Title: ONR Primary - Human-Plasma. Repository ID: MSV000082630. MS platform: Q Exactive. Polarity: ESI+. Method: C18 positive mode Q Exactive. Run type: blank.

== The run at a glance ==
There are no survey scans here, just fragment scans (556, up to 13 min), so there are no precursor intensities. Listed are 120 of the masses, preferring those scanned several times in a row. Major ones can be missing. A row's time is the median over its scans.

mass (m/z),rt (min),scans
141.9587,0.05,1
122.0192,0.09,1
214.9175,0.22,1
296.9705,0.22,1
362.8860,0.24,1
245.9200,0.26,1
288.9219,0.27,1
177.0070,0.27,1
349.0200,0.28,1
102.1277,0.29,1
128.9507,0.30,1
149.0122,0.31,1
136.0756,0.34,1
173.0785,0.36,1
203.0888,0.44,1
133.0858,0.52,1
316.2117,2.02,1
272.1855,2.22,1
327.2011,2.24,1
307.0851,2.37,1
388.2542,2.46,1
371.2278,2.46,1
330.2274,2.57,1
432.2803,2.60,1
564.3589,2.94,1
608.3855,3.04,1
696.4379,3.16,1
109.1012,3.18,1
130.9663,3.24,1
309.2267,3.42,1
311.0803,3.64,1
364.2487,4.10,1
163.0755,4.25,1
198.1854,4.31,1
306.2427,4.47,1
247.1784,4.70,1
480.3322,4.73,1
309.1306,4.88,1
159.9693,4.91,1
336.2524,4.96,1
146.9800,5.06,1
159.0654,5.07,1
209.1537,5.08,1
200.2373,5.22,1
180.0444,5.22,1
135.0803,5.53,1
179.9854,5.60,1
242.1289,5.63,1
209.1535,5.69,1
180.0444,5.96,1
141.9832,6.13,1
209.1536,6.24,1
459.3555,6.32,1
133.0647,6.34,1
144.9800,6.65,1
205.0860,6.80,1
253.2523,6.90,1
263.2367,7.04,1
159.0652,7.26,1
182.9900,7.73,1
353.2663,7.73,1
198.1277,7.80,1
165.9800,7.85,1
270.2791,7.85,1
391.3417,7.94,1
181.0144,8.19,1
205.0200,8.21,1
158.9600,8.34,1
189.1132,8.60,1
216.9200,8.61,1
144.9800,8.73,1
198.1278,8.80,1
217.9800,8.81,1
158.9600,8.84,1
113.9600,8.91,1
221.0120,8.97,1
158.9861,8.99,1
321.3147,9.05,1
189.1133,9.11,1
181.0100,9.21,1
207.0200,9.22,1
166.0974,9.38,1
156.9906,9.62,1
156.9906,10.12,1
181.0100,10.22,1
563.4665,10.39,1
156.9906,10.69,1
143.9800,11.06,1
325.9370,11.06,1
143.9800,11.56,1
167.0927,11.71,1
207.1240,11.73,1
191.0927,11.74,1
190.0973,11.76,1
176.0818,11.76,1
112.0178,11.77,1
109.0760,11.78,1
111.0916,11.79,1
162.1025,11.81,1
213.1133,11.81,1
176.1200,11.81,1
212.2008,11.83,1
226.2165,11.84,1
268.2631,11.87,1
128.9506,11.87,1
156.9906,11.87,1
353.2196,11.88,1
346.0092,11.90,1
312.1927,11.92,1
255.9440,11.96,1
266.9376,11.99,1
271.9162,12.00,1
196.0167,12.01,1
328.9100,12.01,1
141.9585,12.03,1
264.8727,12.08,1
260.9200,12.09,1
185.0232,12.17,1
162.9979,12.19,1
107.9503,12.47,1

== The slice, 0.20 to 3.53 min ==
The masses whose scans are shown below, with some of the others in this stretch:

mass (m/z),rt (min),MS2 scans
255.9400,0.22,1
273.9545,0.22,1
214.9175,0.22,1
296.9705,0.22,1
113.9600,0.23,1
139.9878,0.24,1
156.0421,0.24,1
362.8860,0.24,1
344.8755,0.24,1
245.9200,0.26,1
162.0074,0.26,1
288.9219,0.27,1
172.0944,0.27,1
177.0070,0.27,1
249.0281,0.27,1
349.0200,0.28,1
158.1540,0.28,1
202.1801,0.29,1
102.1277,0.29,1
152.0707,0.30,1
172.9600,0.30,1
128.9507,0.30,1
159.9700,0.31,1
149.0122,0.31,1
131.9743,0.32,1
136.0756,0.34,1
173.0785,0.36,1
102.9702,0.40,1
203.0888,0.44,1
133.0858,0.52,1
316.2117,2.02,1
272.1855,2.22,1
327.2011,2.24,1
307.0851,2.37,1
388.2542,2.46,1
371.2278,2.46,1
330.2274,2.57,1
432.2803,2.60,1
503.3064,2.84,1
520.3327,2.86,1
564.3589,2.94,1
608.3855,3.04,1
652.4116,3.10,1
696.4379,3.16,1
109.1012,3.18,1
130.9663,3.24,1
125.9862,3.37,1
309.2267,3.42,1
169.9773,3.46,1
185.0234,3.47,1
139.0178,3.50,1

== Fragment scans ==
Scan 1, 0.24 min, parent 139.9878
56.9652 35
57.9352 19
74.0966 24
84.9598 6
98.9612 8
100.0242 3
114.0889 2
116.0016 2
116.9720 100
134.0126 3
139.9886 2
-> Reads as inorganic or metal-containing ion. Confidence 0.80.

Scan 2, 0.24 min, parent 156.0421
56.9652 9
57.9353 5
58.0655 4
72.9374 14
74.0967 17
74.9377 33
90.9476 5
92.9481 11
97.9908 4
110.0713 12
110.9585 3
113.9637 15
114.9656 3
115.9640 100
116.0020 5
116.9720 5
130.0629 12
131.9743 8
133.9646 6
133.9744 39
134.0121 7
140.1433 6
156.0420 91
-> Reads as inorganic or metal-containing ion. Confidence 0.80.

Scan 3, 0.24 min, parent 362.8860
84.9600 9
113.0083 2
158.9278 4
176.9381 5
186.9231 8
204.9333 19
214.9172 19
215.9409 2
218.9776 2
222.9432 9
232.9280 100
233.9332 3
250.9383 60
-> Reads as inorganic or metal-containing ion. Confidence 0.80.

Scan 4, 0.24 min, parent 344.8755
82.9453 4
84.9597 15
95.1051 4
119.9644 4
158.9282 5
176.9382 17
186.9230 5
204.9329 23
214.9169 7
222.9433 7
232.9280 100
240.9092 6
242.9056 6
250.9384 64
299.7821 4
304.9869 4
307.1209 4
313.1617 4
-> Reads as inorganic or metal-containing ion. Confidence 0.80.

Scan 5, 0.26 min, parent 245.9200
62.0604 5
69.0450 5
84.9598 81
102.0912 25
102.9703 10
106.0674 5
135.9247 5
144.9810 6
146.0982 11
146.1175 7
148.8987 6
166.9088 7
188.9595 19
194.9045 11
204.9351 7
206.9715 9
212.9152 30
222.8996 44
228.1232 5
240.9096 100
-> Reads as inorganic or metal-containing ion. Confidence 0.80.

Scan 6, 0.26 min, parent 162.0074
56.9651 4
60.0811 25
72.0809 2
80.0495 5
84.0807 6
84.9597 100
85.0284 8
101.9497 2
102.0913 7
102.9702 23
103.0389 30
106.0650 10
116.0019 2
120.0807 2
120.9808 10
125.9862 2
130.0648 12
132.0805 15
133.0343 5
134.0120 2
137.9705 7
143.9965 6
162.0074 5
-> Reads as calcium adduct ion (CaC3H8NO4+). Confidence 0.67.

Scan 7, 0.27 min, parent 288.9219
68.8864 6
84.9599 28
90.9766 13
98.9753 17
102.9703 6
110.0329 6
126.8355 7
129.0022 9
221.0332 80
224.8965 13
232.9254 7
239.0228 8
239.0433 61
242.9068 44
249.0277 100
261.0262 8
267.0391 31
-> Reads as inorganic or metal-containing ion. Confidence 0.80.

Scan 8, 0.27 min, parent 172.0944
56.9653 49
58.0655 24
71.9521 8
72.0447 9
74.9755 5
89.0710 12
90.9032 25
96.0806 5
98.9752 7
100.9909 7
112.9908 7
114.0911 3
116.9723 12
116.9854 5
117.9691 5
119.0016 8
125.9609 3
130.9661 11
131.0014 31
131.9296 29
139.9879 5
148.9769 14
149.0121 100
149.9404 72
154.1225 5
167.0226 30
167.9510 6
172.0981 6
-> Ion formula C6H15NNaO3+; adduct and structure open. Another ion of the same compound would help confirm this. Much of the strong signal is not assigned to this ion.

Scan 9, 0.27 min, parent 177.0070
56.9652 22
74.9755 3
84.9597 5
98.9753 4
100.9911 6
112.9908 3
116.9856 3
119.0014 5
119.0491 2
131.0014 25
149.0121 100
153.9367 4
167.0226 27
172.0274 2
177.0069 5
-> Reads as calcium adduct ion (CaC4H9O5+). Confidence 0.97.

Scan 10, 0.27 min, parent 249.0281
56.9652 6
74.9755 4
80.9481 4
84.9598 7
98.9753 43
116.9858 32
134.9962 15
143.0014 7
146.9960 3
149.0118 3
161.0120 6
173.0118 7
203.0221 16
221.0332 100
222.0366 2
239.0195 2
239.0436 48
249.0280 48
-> Reads as calcium adduct ion (CaC7H13O7+). Confidence 0.95.

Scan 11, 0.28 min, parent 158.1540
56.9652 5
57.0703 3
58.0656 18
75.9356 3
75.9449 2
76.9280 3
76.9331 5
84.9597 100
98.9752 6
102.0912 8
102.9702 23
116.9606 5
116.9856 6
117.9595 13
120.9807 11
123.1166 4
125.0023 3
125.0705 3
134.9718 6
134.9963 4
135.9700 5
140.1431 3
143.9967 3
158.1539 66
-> Ion formula C9H20NO+; adduct and structure open. A better scan would help confirm this. Much of the strong signal is not assigned to this ion.

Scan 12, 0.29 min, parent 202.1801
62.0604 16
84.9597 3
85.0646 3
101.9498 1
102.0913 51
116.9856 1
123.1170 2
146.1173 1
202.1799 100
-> Likely 4-Hydroxy-1-(2-hydroxyethyl)-2,2,6,6-tetramethylpiperidine, CC1(C)CC(O)CC(C)(C)N1CCO (C11H23NO2, [M+H]+). Confidence 0.78.
Annotated peaks:
m/z 62.0604 C2H8NO+
m/z 85.0646 C5H9O+
m/z 102.0913 C5H12NO+
m/z 202.1799 C11H24NO2+ (precursor)
Possible structures for C11H23NO2 [M+H]+ (probability):
78% 4-Hydroxy-1-(2-hydroxyethyl)-2,2,6,6-tetramethylpiperidine, CC1(C)CC(O)CC(C)(C)N1CCO
4% 1-(2-hydroxyethyl)-2,2,5,6-tetramethylpiperidin-4-ol, CC1C(O)CC(C)(C)N(CCO)C1C
4% 1-(2-hydroxyethyl)-2,2,5,5-tetramethylpiperidin-4-ol, CC1(C)CN(CCO)C(C)(C)CC1O
14% none of these

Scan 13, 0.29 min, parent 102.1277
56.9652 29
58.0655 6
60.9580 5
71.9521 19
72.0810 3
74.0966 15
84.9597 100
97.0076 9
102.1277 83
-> Ion formula C6H16N+; adduct and structure open. Much of the strong signal is not assigned to this ion.

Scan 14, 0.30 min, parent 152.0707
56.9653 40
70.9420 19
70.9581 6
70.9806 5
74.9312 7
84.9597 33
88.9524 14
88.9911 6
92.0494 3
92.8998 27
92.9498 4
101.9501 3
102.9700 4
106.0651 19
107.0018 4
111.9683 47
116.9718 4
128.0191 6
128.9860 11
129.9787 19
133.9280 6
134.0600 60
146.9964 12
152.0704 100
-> Ion formula C8H10NO2+; adduct and structure open. Much of the strong signal is not assigned to this ion.

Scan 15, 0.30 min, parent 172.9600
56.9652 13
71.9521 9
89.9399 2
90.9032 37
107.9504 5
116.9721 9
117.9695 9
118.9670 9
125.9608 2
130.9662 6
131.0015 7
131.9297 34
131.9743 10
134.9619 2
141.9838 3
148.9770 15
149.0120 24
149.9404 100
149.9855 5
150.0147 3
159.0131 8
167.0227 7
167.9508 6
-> Reads as inorganic or metal-containing ion. Confidence 0.80.

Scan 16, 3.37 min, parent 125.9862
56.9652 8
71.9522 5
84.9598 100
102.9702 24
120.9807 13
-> Reads as calcium adduct ion (CaC3H4NO2+). Confidence 0.65.

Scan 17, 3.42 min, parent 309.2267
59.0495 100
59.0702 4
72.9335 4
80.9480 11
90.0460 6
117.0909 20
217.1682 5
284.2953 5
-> [M+H]+ of C15H32O6; best candidate, uncertain: PPG (5), CC(O)COC(C)COC(C)COC(C)COC(C)CO. Confidence 0.64.
Annotated peaks:
m/z 59.0495 C3H7O+
m/z 117.0909 C6H13O2+
Possible structures for C15H32O6 [M+H]+ (probability):
64% PPG (5), CC(O)COC(C)COC(C)COC(C)COC(C)CO
5% CC(O)COCC(C)OC(C)COCC(C)OC(C)CO
31% none of these

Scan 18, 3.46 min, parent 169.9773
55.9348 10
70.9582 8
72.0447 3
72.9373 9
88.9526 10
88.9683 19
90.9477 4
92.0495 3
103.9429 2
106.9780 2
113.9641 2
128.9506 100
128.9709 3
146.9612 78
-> Reads as inorganic or metal-containing ion. Confidence 0.80.

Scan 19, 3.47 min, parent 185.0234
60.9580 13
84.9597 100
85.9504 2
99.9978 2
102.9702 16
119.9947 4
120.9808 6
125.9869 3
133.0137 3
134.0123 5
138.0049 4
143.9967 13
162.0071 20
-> Reads as calcium adduct ion (CaC5H9N2O3+). Confidence 0.93.

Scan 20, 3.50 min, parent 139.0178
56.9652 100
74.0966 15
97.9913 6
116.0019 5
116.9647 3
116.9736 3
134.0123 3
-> Reads as inorganic or metal-containing ion. Confidence 0.80.

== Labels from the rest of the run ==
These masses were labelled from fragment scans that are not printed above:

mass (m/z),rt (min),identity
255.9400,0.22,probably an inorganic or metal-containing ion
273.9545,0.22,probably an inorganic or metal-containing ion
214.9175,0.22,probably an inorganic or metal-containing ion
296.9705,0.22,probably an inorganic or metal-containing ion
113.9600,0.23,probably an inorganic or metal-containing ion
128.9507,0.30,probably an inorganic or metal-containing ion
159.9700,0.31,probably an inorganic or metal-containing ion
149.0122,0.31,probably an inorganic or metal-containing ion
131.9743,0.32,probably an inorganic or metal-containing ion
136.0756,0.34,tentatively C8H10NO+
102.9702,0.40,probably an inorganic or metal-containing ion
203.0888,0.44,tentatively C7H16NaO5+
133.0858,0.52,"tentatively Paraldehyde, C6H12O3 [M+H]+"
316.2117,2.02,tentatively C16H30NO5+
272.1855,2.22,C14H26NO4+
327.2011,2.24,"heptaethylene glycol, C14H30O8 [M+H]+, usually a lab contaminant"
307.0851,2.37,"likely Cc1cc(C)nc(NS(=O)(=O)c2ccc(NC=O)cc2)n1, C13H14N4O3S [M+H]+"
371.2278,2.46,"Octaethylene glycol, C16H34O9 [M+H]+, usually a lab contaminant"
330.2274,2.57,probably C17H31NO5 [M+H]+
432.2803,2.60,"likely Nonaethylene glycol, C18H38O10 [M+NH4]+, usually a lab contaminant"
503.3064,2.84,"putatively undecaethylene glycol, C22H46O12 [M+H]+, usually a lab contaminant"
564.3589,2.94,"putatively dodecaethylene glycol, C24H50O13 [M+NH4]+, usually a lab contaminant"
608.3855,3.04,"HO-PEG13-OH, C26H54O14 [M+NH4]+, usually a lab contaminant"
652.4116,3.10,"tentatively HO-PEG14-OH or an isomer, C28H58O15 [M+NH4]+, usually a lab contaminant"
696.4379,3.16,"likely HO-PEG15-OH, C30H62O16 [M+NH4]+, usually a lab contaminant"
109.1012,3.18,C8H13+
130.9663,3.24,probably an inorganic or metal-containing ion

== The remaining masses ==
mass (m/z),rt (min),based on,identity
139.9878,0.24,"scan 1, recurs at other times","probably an inorganic or metal-containing ion (perhaps background, or a peak's tail)"
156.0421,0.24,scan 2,probably an inorganic or metal-containing ion
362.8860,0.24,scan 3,probably an inorganic or metal-containing ion
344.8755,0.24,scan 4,probably an inorganic or metal-containing ion
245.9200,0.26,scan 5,probably an inorganic or metal-containing ion
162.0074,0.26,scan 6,probably a calcium adduct ion
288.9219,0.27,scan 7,probably an inorganic or metal-containing ion
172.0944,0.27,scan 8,probably C6H15NNaO3+ (the spectrum may be mixed)
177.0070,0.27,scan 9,probably a calcium adduct ion
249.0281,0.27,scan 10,probably a calcium adduct ion
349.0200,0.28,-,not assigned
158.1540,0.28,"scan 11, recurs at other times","probably C9H20NO+ (the spectrum may be mixed) (perhaps background, or a peak's tail)"
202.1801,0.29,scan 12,"likely 4-Hydroxy-1-(2-hydroxyethyl)-2,2,6,6-tetramethylpiperidine, C11H23NO2 [M+H]+, usually a lab contaminant"
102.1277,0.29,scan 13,probably C6H16N+ (the spectrum may be mixed)
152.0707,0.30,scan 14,probably C8H10NO2+ (the spectrum may be mixed)
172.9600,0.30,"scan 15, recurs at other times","probably an inorganic or metal-containing ion (perhaps background, or a peak's tail)"
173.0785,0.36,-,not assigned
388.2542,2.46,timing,"probably [M+NH4]+ of the molecule that gives 371.2278 (Octaethylene glycol), usually a lab contaminant"
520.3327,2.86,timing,"probably [M+NH4]+ of the molecule that gives 503.3064 (putatively undecaethylene glycol), usually a lab contaminant"
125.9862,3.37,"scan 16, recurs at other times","probably a calcium adduct ion (perhaps background, or a peak's tail)"
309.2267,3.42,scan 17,"tentatively PPG (5), C15H32O6 [M+H]+, usually a lab contaminant"
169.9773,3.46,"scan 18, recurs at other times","probably an inorganic or metal-containing ion (perhaps background, or a peak's tail)"
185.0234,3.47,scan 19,probably a calcium adduct ion
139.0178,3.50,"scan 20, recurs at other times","probably an inorganic or metal-containing ion (perhaps background, or a peak's tail)"

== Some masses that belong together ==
- At 2.46 min, 2 masses probably come from one molecule, Octaethylene glycol (C16H34O9), usually a lab contaminant: 371.2278 [M+H]+ and 388.2542 [M+NH4]+.
- At 2.84 min, 2 masses probably come from one molecule, putatively undecaethylene glycol (C22H46O12), usually a lab contaminant: 503.3064 [M+H]+ and 520.3327 [M+NH4]+.